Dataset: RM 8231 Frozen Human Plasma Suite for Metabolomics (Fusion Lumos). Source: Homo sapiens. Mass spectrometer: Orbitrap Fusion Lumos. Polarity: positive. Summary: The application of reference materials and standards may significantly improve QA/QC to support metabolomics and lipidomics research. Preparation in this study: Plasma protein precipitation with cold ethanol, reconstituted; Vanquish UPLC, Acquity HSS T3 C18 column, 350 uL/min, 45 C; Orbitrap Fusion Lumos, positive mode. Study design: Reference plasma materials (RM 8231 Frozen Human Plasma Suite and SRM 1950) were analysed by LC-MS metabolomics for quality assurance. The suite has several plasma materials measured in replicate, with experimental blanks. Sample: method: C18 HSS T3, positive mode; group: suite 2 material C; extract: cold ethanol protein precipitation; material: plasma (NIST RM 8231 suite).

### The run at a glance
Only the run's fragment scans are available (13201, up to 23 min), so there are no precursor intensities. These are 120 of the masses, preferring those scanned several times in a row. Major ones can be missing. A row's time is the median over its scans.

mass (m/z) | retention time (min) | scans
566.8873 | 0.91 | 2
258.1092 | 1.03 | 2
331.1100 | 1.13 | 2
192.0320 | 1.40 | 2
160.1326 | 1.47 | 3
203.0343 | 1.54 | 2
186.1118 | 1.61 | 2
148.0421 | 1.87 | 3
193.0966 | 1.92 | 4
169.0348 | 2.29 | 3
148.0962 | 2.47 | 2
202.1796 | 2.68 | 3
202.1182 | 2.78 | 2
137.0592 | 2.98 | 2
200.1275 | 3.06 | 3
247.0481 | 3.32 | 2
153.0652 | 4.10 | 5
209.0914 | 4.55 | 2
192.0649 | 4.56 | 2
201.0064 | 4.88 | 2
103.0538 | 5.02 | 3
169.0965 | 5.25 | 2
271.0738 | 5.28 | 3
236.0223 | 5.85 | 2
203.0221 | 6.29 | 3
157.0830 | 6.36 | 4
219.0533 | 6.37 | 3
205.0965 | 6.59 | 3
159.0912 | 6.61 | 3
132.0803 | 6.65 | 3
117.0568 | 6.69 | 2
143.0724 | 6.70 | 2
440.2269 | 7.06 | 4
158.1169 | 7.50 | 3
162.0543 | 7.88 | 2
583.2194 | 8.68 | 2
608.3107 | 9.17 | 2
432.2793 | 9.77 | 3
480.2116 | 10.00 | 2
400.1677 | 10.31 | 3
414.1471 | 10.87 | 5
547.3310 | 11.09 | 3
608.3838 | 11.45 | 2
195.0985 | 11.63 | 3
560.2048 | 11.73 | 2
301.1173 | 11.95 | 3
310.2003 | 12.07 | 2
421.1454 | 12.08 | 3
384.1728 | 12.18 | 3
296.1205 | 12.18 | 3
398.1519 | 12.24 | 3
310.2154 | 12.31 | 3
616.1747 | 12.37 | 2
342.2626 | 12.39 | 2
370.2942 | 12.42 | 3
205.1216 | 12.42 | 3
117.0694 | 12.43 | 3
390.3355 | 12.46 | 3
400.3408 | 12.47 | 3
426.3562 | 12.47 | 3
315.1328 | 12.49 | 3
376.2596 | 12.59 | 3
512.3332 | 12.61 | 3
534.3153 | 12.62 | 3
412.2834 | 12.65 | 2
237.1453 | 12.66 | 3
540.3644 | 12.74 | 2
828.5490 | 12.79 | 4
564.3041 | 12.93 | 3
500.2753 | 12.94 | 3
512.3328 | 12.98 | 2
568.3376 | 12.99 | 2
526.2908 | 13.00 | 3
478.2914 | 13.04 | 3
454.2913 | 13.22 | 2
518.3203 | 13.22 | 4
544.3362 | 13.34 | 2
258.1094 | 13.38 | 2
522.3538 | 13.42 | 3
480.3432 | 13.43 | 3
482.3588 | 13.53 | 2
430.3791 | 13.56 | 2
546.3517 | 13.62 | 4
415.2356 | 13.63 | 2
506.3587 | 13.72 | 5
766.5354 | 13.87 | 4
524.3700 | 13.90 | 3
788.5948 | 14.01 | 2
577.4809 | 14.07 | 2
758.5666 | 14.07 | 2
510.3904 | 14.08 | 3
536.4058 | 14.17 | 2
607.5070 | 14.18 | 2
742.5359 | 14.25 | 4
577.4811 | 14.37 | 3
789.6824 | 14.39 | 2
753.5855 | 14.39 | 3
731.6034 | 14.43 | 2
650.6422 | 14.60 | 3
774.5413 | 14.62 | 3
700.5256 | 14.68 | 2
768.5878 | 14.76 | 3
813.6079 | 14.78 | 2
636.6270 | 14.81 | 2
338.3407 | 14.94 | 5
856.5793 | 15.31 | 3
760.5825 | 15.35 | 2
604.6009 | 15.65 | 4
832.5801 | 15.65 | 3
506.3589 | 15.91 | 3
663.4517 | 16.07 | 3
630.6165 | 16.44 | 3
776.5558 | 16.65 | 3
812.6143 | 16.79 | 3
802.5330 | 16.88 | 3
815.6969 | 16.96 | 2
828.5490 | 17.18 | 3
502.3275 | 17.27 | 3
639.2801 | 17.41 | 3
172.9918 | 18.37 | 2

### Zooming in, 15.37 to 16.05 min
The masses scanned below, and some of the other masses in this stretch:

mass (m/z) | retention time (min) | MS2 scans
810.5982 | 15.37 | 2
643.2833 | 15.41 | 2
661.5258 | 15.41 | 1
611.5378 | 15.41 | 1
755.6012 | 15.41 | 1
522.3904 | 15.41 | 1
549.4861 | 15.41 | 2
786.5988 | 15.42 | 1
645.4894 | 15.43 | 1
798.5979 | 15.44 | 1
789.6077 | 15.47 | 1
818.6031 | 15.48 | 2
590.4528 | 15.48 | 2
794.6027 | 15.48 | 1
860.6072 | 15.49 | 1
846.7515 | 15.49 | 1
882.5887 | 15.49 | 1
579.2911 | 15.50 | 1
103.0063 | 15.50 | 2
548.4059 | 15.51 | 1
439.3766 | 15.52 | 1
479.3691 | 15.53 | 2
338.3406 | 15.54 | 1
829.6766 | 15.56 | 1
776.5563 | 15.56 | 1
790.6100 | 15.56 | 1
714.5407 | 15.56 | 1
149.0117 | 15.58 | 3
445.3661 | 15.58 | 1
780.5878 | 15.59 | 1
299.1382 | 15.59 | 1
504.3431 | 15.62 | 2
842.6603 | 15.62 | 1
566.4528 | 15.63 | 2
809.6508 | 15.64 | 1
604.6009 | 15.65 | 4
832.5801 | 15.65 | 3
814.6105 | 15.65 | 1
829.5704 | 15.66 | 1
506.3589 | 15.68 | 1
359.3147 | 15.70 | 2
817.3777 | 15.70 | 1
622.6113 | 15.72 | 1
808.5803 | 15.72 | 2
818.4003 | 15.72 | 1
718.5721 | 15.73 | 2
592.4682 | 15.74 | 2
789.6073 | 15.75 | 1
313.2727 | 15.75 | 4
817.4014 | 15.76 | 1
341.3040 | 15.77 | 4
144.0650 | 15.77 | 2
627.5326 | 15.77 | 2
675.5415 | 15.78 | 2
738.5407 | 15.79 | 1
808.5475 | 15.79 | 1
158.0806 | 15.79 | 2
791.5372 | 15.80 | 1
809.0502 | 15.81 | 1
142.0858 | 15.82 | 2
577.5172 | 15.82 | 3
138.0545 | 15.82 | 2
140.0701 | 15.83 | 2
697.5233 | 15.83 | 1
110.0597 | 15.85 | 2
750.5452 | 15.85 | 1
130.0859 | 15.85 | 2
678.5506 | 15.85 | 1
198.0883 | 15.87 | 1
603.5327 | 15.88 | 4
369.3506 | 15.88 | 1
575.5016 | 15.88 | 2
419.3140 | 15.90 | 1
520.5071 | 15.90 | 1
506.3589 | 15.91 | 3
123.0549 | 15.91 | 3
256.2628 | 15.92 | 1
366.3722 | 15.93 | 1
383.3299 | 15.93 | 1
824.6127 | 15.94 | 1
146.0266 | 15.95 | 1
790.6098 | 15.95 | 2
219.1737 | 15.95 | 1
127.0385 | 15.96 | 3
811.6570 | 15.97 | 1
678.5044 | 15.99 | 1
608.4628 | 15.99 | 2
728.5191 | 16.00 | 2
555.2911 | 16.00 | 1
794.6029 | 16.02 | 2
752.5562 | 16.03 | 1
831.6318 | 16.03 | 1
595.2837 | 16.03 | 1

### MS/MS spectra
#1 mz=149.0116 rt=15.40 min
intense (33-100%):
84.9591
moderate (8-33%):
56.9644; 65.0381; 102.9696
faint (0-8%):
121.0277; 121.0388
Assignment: Reads as calcium adduct ion (CaC3H9O4+). This scan alone may not settle the call. (p = 0.94)

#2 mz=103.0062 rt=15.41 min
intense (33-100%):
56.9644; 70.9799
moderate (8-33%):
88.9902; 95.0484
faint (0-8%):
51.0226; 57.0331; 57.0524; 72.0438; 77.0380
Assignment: Reads as calcium adduct ion (CaC2H7O2+). (p = 0.65)

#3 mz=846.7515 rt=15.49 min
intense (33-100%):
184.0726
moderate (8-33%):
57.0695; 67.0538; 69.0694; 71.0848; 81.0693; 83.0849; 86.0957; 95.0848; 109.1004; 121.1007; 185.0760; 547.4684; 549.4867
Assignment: Low-mass fragments fit 121.1007 C9H13+, 109.1004 C8H13+, 95.0848 C7H11+, 86.0957 C5H12N+, 83.0849 C6H11+, 81.0693 C6H9+, 71.0848 C5H11+, 69.0694 C5H9+, 67.0538 C5H7+, 57.0695 C4H9+.

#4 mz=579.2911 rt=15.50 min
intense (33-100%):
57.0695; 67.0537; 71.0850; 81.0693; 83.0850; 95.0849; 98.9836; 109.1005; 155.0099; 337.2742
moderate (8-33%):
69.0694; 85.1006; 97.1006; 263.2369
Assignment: Best ion formula, uncertain: C27H48O11P+. This ion alone may not settle the call. (p = 0.66).
Peak assignments: m/z 57.0695 C4H9+; m/z 67.0537 C5H7+; m/z 69.0694 C5H9+; m/z 71.0850 C5H11+; m/z 81.0693 C6H9+; m/z 83.0850 C6H11+; m/z 85.1006 C6H13+; m/z 95.0849 C7H11+; m/z 97.1006 C7H13+; m/z 98.9836 H4O4P+; m/z 109.1005 C8H13+; m/z 155.0099 C3H8O5P+

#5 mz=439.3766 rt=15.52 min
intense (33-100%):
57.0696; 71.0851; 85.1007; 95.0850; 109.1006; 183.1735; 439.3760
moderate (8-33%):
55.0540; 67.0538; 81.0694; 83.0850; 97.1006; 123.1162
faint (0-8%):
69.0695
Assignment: Ion formula C27H51O4+; adduct and structure open. (p = 0.98). Likely class: Glycerolipids.
Peak assignments: m/z 55.0540 C4H7+; m/z 57.0696 C4H9+; m/z 67.0538 C5H7+; m/z 69.0695 C5H9+; m/z 71.0851 C5H11+; m/z 81.0694 C6H9+; m/z 83.0850 C6H11+; m/z 85.1007 C6H13+; m/z 95.0850 C7H11+; m/z 97.1006 C7H13+; m/z 109.1006 C8H13+; m/z 123.1162 C9H15+; m/z 183.1735 C12H23O+; m/z 439.3760 C27H51O4+ (precursor)

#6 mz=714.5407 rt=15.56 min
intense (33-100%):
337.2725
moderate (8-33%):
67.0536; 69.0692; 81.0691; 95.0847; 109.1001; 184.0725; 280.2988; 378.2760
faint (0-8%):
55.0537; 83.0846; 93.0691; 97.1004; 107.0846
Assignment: Ion formula C40H77NO7P+; adduct and structure open. (p = 0.98). Likely class: Glycerophospholipids.
Peak assignments: m/z 55.0537 C4H7+; m/z 67.0536 C5H7+; m/z 69.0692 C5H9+; m/z 81.0691 C6H9+; m/z 83.0846 C6H11+; m/z 93.0691 C7H9+; m/z 95.0847 C7H11+; m/z 97.1004 C7H13+; m/z 107.0846 C8H11+; m/z 109.1001 C8H13+; m/z 184.0725 C5H15NO4P+; m/z 280.2988 C19H38N+; m/z 337.2725 C21H37O3+; m/z 378.2760 C26H36NO+

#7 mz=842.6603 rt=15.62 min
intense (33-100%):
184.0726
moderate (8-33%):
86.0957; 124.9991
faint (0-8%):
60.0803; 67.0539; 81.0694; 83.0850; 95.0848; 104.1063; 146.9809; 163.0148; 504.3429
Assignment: Ion C48H93NO8P+, likely [M+H]+ of C48H92NO8P; structure open. (p = 0.97). Likely class: Glycerophospholipids.
Peak assignments: m/z 86.0957 C5H12N+; m/z 124.9991 C2H6O4P+; m/z 184.0726 C5H15NO4P+

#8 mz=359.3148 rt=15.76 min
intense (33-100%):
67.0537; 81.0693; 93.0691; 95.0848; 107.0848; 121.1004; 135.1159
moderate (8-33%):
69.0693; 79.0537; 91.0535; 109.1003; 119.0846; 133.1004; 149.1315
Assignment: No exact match. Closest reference: MG 16:1 ([M+H]+ 329.2686), shifted by +30.0470 (+C2H6). So [M+H]+ of C21H42O4. Treat the relationship as a lead only.
Peak assignments: m/z 67.0537 C5H7+; m/z 69.0693 C5H9+; m/z 79.0537 C6H7+; m/z 81.0693 C6H9+; m/z 93.0691 C7H9+; m/z 95.0848 C7H11+; m/z 107.0848 C8H11+; m/z 109.1003 C8H13+; m/z 119.0846 C9H11+; m/z 121.1004 C9H13+; m/z 133.1004 C10H13+; m/z 135.1159 C10H15+; m/z 149.1315 C11H17+

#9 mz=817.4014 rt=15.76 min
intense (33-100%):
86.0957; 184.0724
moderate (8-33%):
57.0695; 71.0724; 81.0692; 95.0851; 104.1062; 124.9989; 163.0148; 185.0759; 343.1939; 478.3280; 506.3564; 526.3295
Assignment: Low-mass fragments fit 104.1062 C5H14NO+, 95.0851 C7H11+, 86.0957 C5H12N+, 81.0692 C6H9+, 57.0695 C4H9+.

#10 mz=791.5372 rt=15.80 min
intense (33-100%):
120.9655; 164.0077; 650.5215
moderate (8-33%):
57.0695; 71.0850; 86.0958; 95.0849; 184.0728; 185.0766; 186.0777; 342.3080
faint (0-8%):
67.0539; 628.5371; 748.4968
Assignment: Best ion formula, uncertain: C43H78NNaO8P+. The selected precursor is its M+1 isotope peak. (p = 0.75)

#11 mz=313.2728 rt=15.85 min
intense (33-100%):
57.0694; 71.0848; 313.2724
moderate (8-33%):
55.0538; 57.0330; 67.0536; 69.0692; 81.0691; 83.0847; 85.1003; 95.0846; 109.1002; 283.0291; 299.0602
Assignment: [M+H-H2O]+ of MG 16:0, C19H38O4. (p = 0.91).
Peak assignments: m/z 55.0538 C4H7+; m/z 57.0330 C3H5O+; m/z 57.0694 C4H9+; m/z 67.0536 C5H7+; m/z 69.0692 C5H9+; m/z 71.0848 C5H11+; m/z 81.0691 C6H9+; m/z 83.0847 C6H11+; m/z 85.1003 C6H13+; m/z 95.0846 C7H11+; m/z 109.1002 C8H13+; m/z 313.2724 C19H37O3+ (precursor)

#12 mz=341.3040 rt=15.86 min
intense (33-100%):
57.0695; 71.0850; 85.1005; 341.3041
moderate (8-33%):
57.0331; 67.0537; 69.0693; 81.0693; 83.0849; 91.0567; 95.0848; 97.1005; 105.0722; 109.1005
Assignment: Ion formula C21H41O3+; adduct and structure open. (p = 1.00).
Peak assignments: m/z 57.0331 C3H5O+; m/z 57.0695 C4H9+; m/z 67.0537 C5H7+; m/z 69.0693 C5H9+; m/z 71.0850 C5H11+; m/z 81.0693 C6H9+; m/z 83.0849 C6H11+; m/z 85.1005 C6H13+; m/z 95.0848 C7H11+; m/z 97.1005 C7H13+; m/z 109.1005 C8H13+; m/z 341.3041 C21H41O3+ (precursor)

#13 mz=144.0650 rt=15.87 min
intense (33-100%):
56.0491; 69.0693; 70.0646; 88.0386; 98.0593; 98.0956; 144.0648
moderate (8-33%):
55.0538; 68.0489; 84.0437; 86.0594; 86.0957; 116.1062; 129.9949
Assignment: Ion formula C6H10NO3+; adduct and structure open. (p = 0.98).
Peak assignments: m/z 55.0538 C4H7+ (C2H3NO3 lost); m/z 56.0491 C3H6N+ (C3H4O3 lost); m/z 68.0489 C4H6N+ (C2H4O3 lost); m/z 69.0693 C5H9+ (CHNO3 lost); m/z 70.0646 C4H8N+ (C2H2O3 lost); m/z 84.0437 C4H6NO+ (C2H4O2 lost); m/z 86.0594 C4H8NO+ (C2H2O2 lost); m/z 88.0386 C3H6NO2+ (C3H4O lost); m/z 98.0593 C5H8NO+ (CH2O2 lost); m/z 144.0648 C6H10NO3+ (precursor)

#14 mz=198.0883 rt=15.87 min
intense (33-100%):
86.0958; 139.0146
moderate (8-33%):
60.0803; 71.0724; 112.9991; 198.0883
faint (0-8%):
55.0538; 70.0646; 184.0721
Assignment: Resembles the [M+H]+ spectrum of Phosphocholine (C[N+](C)(C)CCOP(=O)([O-])O, m/z 184.0733); the precursor differs by +CH2. That gives C6H16NO4P ([M+H]+). Probably one more CH2 (methylated form or homolog); the site is not known. The scaffold is a hypothesis.
Peak assignments: m/z 60.0803 C3H10N+; m/z 70.0646 C4H8N+; m/z 86.0958 C5H12N+; m/z 112.9991 CH6O4P+ (C5H11N lost); m/z 139.0146 C3H8O4P+ (C3H9N lost); m/z 198.0883 C6H17NO4P+ (precursor)

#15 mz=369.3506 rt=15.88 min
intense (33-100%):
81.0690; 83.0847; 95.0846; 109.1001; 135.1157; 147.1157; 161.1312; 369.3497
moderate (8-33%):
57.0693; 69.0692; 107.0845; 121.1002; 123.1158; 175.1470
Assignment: Ion formula C27H45+; adduct and structure open. (p = 1.00). Likely class: Steroids and steroid derivatives. May be an in-source fragment.
Peak assignments: m/z 57.0693 C4H9+; m/z 69.0692 C5H9+; m/z 81.0690 C6H9+; m/z 83.0847 C6H11+; m/z 95.0846 C7H11+; m/z 107.0845 C8H11+; m/z 109.1001 C8H13+; m/z 121.1002 C9H13+; m/z 123.1158 C9H15+; m/z 135.1157 C10H15+; m/z 147.1157 C11H15+; m/z 161.1312 C12H17+; m/z 175.1470 C13H19+; m/z 369.3497 C27H45+ (precursor)

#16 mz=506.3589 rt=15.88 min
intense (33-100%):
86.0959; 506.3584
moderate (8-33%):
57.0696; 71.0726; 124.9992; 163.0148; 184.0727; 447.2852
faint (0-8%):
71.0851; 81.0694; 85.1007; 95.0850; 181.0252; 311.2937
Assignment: Ion formula C26H53NO6P+; adduct and structure open. (p = 1.00). Likely class: Glycerophospholipids.
Peak assignments: m/z 57.0696 C4H9+; m/z 71.0851 C5H11+; m/z 85.1007 C6H13+; m/z 86.0959 C5H12N+; m/z 124.9992 C2H6O4P+; m/z 163.0148 C5H8O4P+; m/z 181.0252 C5H10O5P+; m/z 184.0727 C5H15NO4P+; m/z 447.2852 C23H44O6P+ (C3H9N lost); m/z 506.3584 C26H53NO6P+ (precursor)

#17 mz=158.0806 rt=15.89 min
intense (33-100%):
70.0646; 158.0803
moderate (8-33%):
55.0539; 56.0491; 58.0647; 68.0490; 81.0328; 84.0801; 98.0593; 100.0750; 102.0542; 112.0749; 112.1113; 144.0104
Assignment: Ion formula C7H12NO3+; adduct and structure open. (p = 0.99).
Peak assignments: m/z 55.0539 C4H7+; m/z 56.0491 C3H6N+; m/z 58.0647 C3H8N+; m/z 68.0490 C4H6N+ (C3H6O3 lost); m/z 70.0646 C4H8N+ (C3H4O3 lost); m/z 81.0328 C5H5O+ (C2H7NO2 lost); m/z 84.0801 C5H10N+ (C2H2O3 lost); m/z 98.0593 C5H8NO+ (C2H4O2 lost); m/z 100.0750 C5H10NO+ (C2H2O2 lost); m/z 102.0542 C4H8NO2+ (C3H4O lost); m/z 112.0749 C6H10NO+ (CH2O2 lost); m/z 158.0803 C7H12NO3+ (precursor)

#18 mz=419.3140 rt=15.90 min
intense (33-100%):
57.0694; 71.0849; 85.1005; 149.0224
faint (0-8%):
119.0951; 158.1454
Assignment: C26H43O4+ fits the precursor's mass; [M+H]+ of C26H42O4. Structure not assigned.
Peak assignments: m/z 57.0694 C4H9+; m/z 71.0849 C5H11+; m/z 85.1005 C6H13+; m/z 149.0224 C8H5O3+

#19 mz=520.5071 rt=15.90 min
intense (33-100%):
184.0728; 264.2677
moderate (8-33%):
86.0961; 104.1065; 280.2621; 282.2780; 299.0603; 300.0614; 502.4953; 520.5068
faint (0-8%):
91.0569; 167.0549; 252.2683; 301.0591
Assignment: The fragments point to ceramide: Cer 18:1;O2/16:0, C34H67NO3, [M+H-H2O]+. Double-bond positions are not determined.
Peak assignments: m/z 264.2677 C18H34N+; m/z 280.2621 C18H34NO+; m/z 282.2780 C18H36NO+; m/z 502.4953 C34H64NO+ (H2O lost); m/z 520.5068 C34H66NO2+ (precursor)

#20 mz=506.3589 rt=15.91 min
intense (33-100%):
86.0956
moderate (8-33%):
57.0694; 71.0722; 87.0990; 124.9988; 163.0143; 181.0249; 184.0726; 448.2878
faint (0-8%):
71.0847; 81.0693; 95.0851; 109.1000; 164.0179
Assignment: Ion formula C26H53NO6P+; adduct and structure open. (p = 0.97). Likely class: Glycerophospholipids.
Peak assignments: m/z 57.0694 C4H9+; m/z 71.0847 C5H11+; m/z 86.0956 C5H12N+; m/z 124.9988 C2H6O4P+; m/z 163.0143 C5H8O4P+; m/z 181.0249 C5H10O5P+; m/z 184.0726 C5H15NO4P+

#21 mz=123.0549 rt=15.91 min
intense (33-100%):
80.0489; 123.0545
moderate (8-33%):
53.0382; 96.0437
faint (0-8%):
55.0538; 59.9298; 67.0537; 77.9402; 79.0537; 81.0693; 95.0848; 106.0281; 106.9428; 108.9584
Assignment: [M+H]+ of Nicotinamide (C6H6N2O); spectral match. NC(=O)c1cccnc1 Alternative with the same formula: Isonicotinamide (NC(=O)c1ccncc1).
Peak assignments: m/z 53.0382 C4H5+ (C2H2N2O lost); m/z 80.0489 C5H6N+ (HNCO lost); m/z 96.0437 C5H6NO+ (HCN lost); m/z 106.0281 C6H4NO+ (NH3 lost); m/z 123.0545 C6H7N2O+ (precursor)

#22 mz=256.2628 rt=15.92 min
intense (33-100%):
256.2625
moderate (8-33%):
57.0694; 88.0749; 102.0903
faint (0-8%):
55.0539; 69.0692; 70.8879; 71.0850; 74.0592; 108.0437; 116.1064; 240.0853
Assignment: Level 3: C16H33NO | [M+H]+ | Palmitamide or isomer | C(CCCCCCCCCCCC)CCC(N)=O The spectrum does not place double bonds or branches.
Peak assignments: m/z 55.0539 C4H7+; m/z 57.0694 C4H9+; m/z 69.0692 C5H9+; m/z 71.0850 C5H11+; m/z 74.0592 C3H8NO+; m/z 88.0749 C4H10NO+; m/z 102.0903 C5H12NO+; m/z 116.1064 C6H14NO+; m/z 256.2625 C16H34NO+ (precursor)

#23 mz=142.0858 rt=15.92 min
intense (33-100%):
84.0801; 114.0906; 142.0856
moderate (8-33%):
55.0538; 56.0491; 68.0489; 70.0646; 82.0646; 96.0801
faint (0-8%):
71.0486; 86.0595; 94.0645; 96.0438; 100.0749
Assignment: Ion formula C7H12NO2+; adduct and structure open. (p = 1.00).
Peak assignments: m/z 55.0538 C4H7+ (C3H5NO2 lost); m/z 56.0491 C3H6N+ (C4H6O2 lost); m/z 68.0489 C4H6N+ (C3H6O2 lost); m/z 70.0646 C4H8N+ (C3H4O2 lost); m/z 71.0486 C4H7O+ (C3H5NO lost); m/z 82.0646 C5H8N+ (C2H4O2 lost); m/z 84.0801 C5H10N+ (C2H2O2 lost); m/z 86.0595 C4H8NO+ (C3H4O lost); m/z 94.0645 C6H8N+ (CH4O2 lost); m/z 96.0438 C5H6NO+ (C2H6O lost); m/z 96.0801 C6H10N+ (CH2O2 lost); m/z 100.0749 C5H10NO+ (C2H2O lost); m/z 114.0906 C6H12NO+ (CO lost); m/z 142.0856 C7H12NO2+ (precursor)

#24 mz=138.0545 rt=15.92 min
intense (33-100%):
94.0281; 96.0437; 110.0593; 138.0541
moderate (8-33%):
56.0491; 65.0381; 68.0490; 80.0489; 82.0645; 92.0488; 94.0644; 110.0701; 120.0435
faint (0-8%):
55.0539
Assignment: Ion formula C7H8NO2+; adduct and structure open. (p = 0.99).
Peak assignments: m/z 55.0539 C4H7+ (C3HNO2 lost); m/z 56.0491 C3H6N+ (C4H2O2 lost); m/z 65.0381 C5H5+ (C2H3NO2 lost); m/z 68.0490 C4H6N+ (C3H2O2 lost); m/z 80.0489 C5H6N+ (C2H2O2 lost); m/z 82.0645 C5H8N+ (C2O2 lost); m/z 92.0488 C6H6N+ (CH2O2 lost); m/z 94.0281 C5H4NO+ (C2H4O lost); m/z 94.0644 C6H8N+ (CO2 lost); m/z 96.0437 C5H6NO+ (C2H2O lost); m/z 110.0593 C6H8NO+ (CO lost); m/z 120.0435 C7H6NO+ (H2O lost); m/z 138.0541 C7H8NO2+ (precursor)

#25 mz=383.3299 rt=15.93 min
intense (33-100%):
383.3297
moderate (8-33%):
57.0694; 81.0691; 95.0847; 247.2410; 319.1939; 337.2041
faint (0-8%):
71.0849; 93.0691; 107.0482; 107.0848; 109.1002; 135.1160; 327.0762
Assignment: Ion formula C27H43O+; adduct and structure open. (p = 0.99). Likely class: Steroids and steroid derivatives.
Peak assignments: m/z 57.0694 C4H9+; m/z 71.0849 C5H11+; m/z 81.0691 C6H9+; m/z 93.0691 C7H9+; m/z 95.0847 C7H11+; m/z 107.0482 C7H7O+; m/z 107.0848 C8H11+; m/z 109.1002 C8H13+; m/z 135.1160 C10H15+; m/z 247.2410 C18H31+; m/z 383.3297 C27H43O+ (precursor)
Ranked candidates for C27H42O [M+H]+: 3,5-cholestadien-7-one, CC(C)CCCC(C)C1CCC2C3C(=O)C=C4C=CCCC4(C)C3CCC12C: 7%; CC(C)CCCC(C)C1CCC2C3C=CC4=CC(O)C=CC4(C)C3CCC12C: 7%; CC(C)CCCC(C)C1CCC2C3C(C=O)=C4C=CCCC4(C)C3CCC12C: 3%; none of these: 83%

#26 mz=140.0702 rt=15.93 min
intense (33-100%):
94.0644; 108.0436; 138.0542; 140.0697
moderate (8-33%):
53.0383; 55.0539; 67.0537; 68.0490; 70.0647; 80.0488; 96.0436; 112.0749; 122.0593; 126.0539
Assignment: Ion formula C7H10NO2+; adduct and structure open. (p = 1.00).
Peak assignments: m/z 53.0383 C4H5+ (C3H5NO2 lost); m/z 55.0539 C4H7+ (C3H3NO2 lost); m/z 67.0537 C5H7+ (C2H3NO2 lost); m/z 68.0490 C4H6N+ (C3H4O2 lost); m/z 70.0647 C4H8N+ (C3H2O2 lost); m/z 80.0488 C5H6N+ (C2H4O2 lost); m/z 94.0644 C6H8N+ (CH2O2 lost); m/z 96.0436 C5H6NO+ (C2H4O lost); m/z 108.0436 C6H6NO+ (CH4O lost); m/z 112.0749 C6H10NO+ (CO lost); m/z 122.0593 C7H8NO+ (H2O lost); m/z 126.0539 C6H8NO2+ (CH2 lost); m/z 140.0697 C7H10NO2+ (precursor)

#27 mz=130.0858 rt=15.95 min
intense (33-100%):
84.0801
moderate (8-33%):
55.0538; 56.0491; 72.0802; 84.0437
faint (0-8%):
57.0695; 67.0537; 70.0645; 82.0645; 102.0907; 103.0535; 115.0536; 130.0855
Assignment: Ion formula C6H12NO2+; adduct and structure open. (p = 1.00).
Peak assignments: m/z 55.0538 C4H7+ (C2H5NO2 lost); m/z 56.0491 C3H6N+ (C3H6O2 lost); m/z 72.0802 C4H10N+ (C2H2O2 lost); m/z 82.0645 C5H8N+ (CH4O2 lost); m/z 84.0437 C4H6NO+ (C2H6O lost); m/z 84.0801 C5H10N+ (CH2O2 lost); m/z 102.0907 C5H12NO+ (CO lost); m/z 130.0855 C6H12NO2+ (precursor)

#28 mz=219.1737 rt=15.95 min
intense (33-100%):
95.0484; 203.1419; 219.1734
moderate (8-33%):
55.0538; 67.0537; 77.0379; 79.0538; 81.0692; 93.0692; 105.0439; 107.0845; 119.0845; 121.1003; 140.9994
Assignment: Ion formula C15H23O+; adduct and structure open. (p = 1.00).
Peak assignments: m/z 55.0538 C4H7+; m/z 67.0537 C5H7+; m/z 77.0379 C6H5+; m/z 79.0538 C6H7+; m/z 81.0692 C6H9+; m/z 93.0692 C7H9+; m/z 95.0484 C6H7O+; m/z 107.0845 C8H11+; m/z 119.0845 C9H11+; m/z 121.1003 C9H13+ (C6H10O lost); m/z 203.1419 C14H19O+ (CH4 lost); m/z 219.1734 C15H23O+ (precursor)
Ranked candidates: 3,5-Di-tert-butyl-4-hydroxybenzyl alcohol, CC(C)(C)c1cc(CO)cc(C(C)(C)C)c1O as [M+H-H2O]+: 19%; Muurolladie-3-One, CC1=CC2C(CC1=O)C(C)=CCC2C(C)C as [M+H]+: 4%; none of these: 77%

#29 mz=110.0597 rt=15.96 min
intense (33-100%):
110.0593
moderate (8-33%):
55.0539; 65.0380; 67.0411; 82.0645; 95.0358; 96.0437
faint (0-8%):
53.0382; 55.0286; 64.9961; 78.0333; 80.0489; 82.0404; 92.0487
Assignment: Ion formula C6H8NO+; adduct and structure open. (p = 1.00).
Peak assignments: m/z 53.0382 C4H5+ (C2H3NO lost); m/z 55.0539 C4H7+ (C2HNO lost); m/z 65.0380 C5H5+ (CH3NO lost); m/z 78.0333 C5H4N+ (CH4O lost); m/z 80.0489 C5H6N+ (CH2O lost); m/z 82.0645 C5H8N+ (CO lost); m/z 92.0487 C6H6N+ (H2O lost); m/z 95.0358 C5H5NO+•; m/z 96.0437 C5H6NO+ (CH2 lost); m/z 110.0593 C6H8NO+ (precursor)

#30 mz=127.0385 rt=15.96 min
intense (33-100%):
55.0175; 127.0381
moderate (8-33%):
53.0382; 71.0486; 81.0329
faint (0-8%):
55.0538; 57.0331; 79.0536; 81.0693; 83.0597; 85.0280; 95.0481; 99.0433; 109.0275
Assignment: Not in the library, but it fragments like 4-Hydroxy-2,5-Dimethylfuran-3(2h)-One (CC1=C(O)C(=O)C(C)O1) offset by -2.0157 = -H2. Likely C6H6O3, observed as [M+H]+. The formula is firmer than the structure.
Peak assignments: m/z 53.0382 C4H5+ (C2H2O3 lost); m/z 55.0175 C3H3O+ (C3H4O2 lost); m/z 55.0538 C4H7+ (C2O3 lost); m/z 57.0331 C3H5O+ (C3H2O2 lost); m/z 71.0486 C4H7O+ (C2O2 lost); m/z 81.0329 C5H5O+ (CH2O2 lost); m/z 85.0280 C4H5O2+ (C2H2O lost); m/z 99.0433 C5H7O2+ (CO lost); m/z 109.0275 C6H5O2+ (H2O lost); m/z 127.0381 C6H7O3+ (precursor)

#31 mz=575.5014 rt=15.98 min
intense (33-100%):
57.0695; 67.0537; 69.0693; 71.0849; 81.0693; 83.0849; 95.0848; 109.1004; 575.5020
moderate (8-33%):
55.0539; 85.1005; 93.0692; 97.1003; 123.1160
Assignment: Ion C37H67O4+, likely [M+H-H2O]+ of C37H68O5; structure open. (p = 0.95).
Peak assignments: m/z 55.0539 C4H7+; m/z 57.0695 C4H9+; m/z 67.0537 C5H7+; m/z 69.0693 C5H9+; m/z 71.0849 C5H11+; m/z 81.0693 C6H9+; m/z 83.0849 C6H11+; m/z 85.1005 C6H13+; m/z 93.0692 C7H9+; m/z 95.0848 C7H11+; m/z 97.1003 C7H13+; m/z 109.1004 C8H13+; m/z 123.1160 C9H15+; m/z 575.5020 C37H67O4+ (precursor)

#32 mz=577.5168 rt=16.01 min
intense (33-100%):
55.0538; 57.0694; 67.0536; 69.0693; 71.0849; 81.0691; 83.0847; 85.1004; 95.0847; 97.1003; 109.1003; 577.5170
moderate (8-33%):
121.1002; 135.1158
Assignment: Best ion formula, uncertain: C37H69O4+.
Peak assignments: m/z 55.0538 C4H7+; m/z 57.0694 C4H9+; m/z 67.0536 C5H7+; m/z 69.0693 C5H9+; m/z 71.0849 C5H11+; m/z 81.0691 C6H9+; m/z 83.0847 C6H11+; m/z 85.1004 C6H13+; m/z 95.0847 C7H11+; m/z 97.1003 C7H13+; m/z 109.1003 C8H13+; m/z 121.1002 C9H13+; m/z 135.1158 C10H15+; m/z 577.5170 C37H69O4+ (precursor)

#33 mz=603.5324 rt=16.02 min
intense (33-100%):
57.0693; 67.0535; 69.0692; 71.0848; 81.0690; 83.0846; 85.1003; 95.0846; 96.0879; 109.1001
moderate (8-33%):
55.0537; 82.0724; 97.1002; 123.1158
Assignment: Ion formula C39H71O4+; adduct and structure open. (p = 0.93). Likely class: Glycerolipids.
Peak assignments: m/z 55.0537 C4H7+; m/z 57.0693 C4H9+; m/z 67.0535 C5H7+; m/z 69.0692 C5H9+; m/z 71.0848 C5H11+; m/z 81.0690 C6H9+; m/z 83.0846 C6H11+; m/z 85.1003 C6H13+; m/z 95.0846 C7H11+; m/z 97.1002 C7H13+; m/z 109.1001 C8H13+; m/z 123.1158 C9H15+

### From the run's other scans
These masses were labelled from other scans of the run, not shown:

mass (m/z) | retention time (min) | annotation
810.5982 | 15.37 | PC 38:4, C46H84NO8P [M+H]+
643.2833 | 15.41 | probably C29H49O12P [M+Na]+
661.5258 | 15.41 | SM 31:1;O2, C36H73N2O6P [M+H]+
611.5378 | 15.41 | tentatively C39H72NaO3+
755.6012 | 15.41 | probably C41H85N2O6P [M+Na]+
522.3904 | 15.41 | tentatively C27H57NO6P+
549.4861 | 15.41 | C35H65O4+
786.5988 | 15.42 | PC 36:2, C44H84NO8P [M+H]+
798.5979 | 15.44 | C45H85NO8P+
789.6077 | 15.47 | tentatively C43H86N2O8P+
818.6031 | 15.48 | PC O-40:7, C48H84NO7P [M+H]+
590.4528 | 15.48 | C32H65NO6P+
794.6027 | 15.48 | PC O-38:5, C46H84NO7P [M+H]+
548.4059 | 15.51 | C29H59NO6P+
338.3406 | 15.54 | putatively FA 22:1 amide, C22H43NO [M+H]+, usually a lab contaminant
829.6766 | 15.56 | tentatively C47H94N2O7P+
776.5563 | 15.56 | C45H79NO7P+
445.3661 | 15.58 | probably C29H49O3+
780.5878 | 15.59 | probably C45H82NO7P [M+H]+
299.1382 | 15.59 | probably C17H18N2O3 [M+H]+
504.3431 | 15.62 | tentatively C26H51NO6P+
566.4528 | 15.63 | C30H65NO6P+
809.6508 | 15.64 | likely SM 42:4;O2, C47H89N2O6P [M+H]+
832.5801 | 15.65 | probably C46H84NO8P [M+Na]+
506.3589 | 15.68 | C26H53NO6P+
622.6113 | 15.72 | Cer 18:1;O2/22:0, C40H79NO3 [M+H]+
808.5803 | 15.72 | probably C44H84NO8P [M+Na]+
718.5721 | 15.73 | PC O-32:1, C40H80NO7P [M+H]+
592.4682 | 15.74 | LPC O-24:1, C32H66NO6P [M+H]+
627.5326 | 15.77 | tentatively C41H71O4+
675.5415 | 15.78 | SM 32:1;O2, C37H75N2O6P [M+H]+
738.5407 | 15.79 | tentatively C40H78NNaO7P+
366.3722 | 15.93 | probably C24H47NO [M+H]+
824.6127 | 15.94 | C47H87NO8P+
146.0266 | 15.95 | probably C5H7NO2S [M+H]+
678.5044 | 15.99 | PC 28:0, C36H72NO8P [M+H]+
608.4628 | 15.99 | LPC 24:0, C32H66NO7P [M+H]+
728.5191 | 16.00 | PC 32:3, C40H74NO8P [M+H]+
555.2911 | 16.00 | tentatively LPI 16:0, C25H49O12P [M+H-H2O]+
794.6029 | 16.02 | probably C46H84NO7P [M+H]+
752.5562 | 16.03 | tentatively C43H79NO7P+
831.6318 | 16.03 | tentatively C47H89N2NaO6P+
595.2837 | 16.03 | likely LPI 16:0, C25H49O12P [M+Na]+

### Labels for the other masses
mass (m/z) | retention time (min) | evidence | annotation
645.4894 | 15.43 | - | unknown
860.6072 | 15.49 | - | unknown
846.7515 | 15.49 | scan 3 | unknown
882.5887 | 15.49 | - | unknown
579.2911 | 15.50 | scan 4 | tentatively C27H48O11P+
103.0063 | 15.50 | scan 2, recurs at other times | probably a calcium adduct ion (perhaps background, or a peak's tail)
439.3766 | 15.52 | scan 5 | C27H51O4+
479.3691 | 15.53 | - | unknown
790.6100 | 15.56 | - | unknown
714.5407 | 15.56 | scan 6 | C40H77NO7P+
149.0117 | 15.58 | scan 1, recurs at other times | probably a calcium adduct ion (perhaps background, or a peak's tail)
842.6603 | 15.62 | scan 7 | probably C48H92NO8P [M+H]+
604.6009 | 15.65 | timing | probably [M+H-H2O]+ of the molecule that gives 622.6113 (Cer 18:1;O2/22:0)
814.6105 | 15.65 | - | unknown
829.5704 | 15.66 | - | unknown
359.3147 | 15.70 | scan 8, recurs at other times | probably C21H42O4 [M+H]+ (perhaps background, or a peak's tail)
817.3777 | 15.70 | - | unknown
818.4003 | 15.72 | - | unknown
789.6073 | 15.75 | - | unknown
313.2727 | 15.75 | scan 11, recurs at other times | MG 16:0, C19H38O4 [M+H-H2O]+ (perhaps background, or a peak's tail)
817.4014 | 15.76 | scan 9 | unknown
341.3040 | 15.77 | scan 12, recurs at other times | C21H41O3+ (perhaps background, or a peak's tail)
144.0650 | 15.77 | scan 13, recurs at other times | C6H10NO3+ (perhaps background, or a peak's tail)
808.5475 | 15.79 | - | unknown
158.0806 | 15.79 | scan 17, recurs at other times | C7H12NO3+ (perhaps background, or a peak's tail)
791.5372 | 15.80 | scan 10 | perhaps an isotope peak of C43H78NNaO8P+
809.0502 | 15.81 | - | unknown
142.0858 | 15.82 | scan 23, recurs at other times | C7H12NO2+ (perhaps background, or a peak's tail)
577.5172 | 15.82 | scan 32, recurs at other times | tentatively C37H69O4+ (perhaps background, or a peak's tail)
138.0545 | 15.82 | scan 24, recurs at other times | C7H8NO2+ (perhaps background, or a peak's tail)
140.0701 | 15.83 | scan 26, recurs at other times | C7H10NO2+ (perhaps background, or a peak's tail)
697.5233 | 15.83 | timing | probably [M+Na]+ of the molecule that gives 675.5415 (SM 32:1;O2)
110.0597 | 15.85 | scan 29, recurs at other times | C6H8NO+ (perhaps background, or a peak's tail)
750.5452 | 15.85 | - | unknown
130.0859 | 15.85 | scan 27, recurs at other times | C6H12NO2+ (perhaps background, or a peak's tail)
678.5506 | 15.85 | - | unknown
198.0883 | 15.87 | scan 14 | probably C6H16NO4P [M+H]+
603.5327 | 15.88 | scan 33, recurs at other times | C39H71O4+ (perhaps background, or a peak's tail)
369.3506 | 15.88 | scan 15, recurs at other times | C27H45+ (perhaps background, or a peak's tail)
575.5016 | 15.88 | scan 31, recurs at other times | probably C37H68O5 [M+H-H2O]+ (perhaps background, or a peak's tail)
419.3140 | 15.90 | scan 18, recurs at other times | probably C26H42O4 [M+H]+ (perhaps background, or a peak's tail)
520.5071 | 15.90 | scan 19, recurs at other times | Cer 18:1;O2/16:0, C34H67NO3 [M+H-H2O]+ (perhaps background, or a peak's tail)
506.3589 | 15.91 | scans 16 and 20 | C26H53NO6P+
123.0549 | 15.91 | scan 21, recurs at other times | putatively Nicotinamide or an isomer, C6H6N2O [M+H]+ (perhaps background, or a peak's tail)
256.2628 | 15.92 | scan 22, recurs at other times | tentatively Palmitamide or an isomer, C16H33NO [M+H]+, usually a lab contaminant (perhaps background, or a peak's tail)
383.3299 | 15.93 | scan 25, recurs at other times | C27H43O+ (perhaps background, or a peak's tail)
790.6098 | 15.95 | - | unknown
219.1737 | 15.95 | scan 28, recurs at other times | C15H23O+ (perhaps background, or a peak's tail)
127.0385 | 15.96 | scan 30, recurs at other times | probably C6H6O3 [M+H]+ (perhaps background, or a peak's tail)
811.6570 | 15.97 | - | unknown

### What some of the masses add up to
- At 15.72 min, 2 masses probably come from one molecule, Cer 18:1;O2/22:0 (C40H79NO3): 622.6113 [M+H]+ and 604.6009 [M+H-H2O]+.
- At 15.78 min, 2 masses probably come from one molecule, SM 32:1;O2 (C37H75N2O6P): 675.5415 [M+H]+ and 697.5233 [M+Na]+.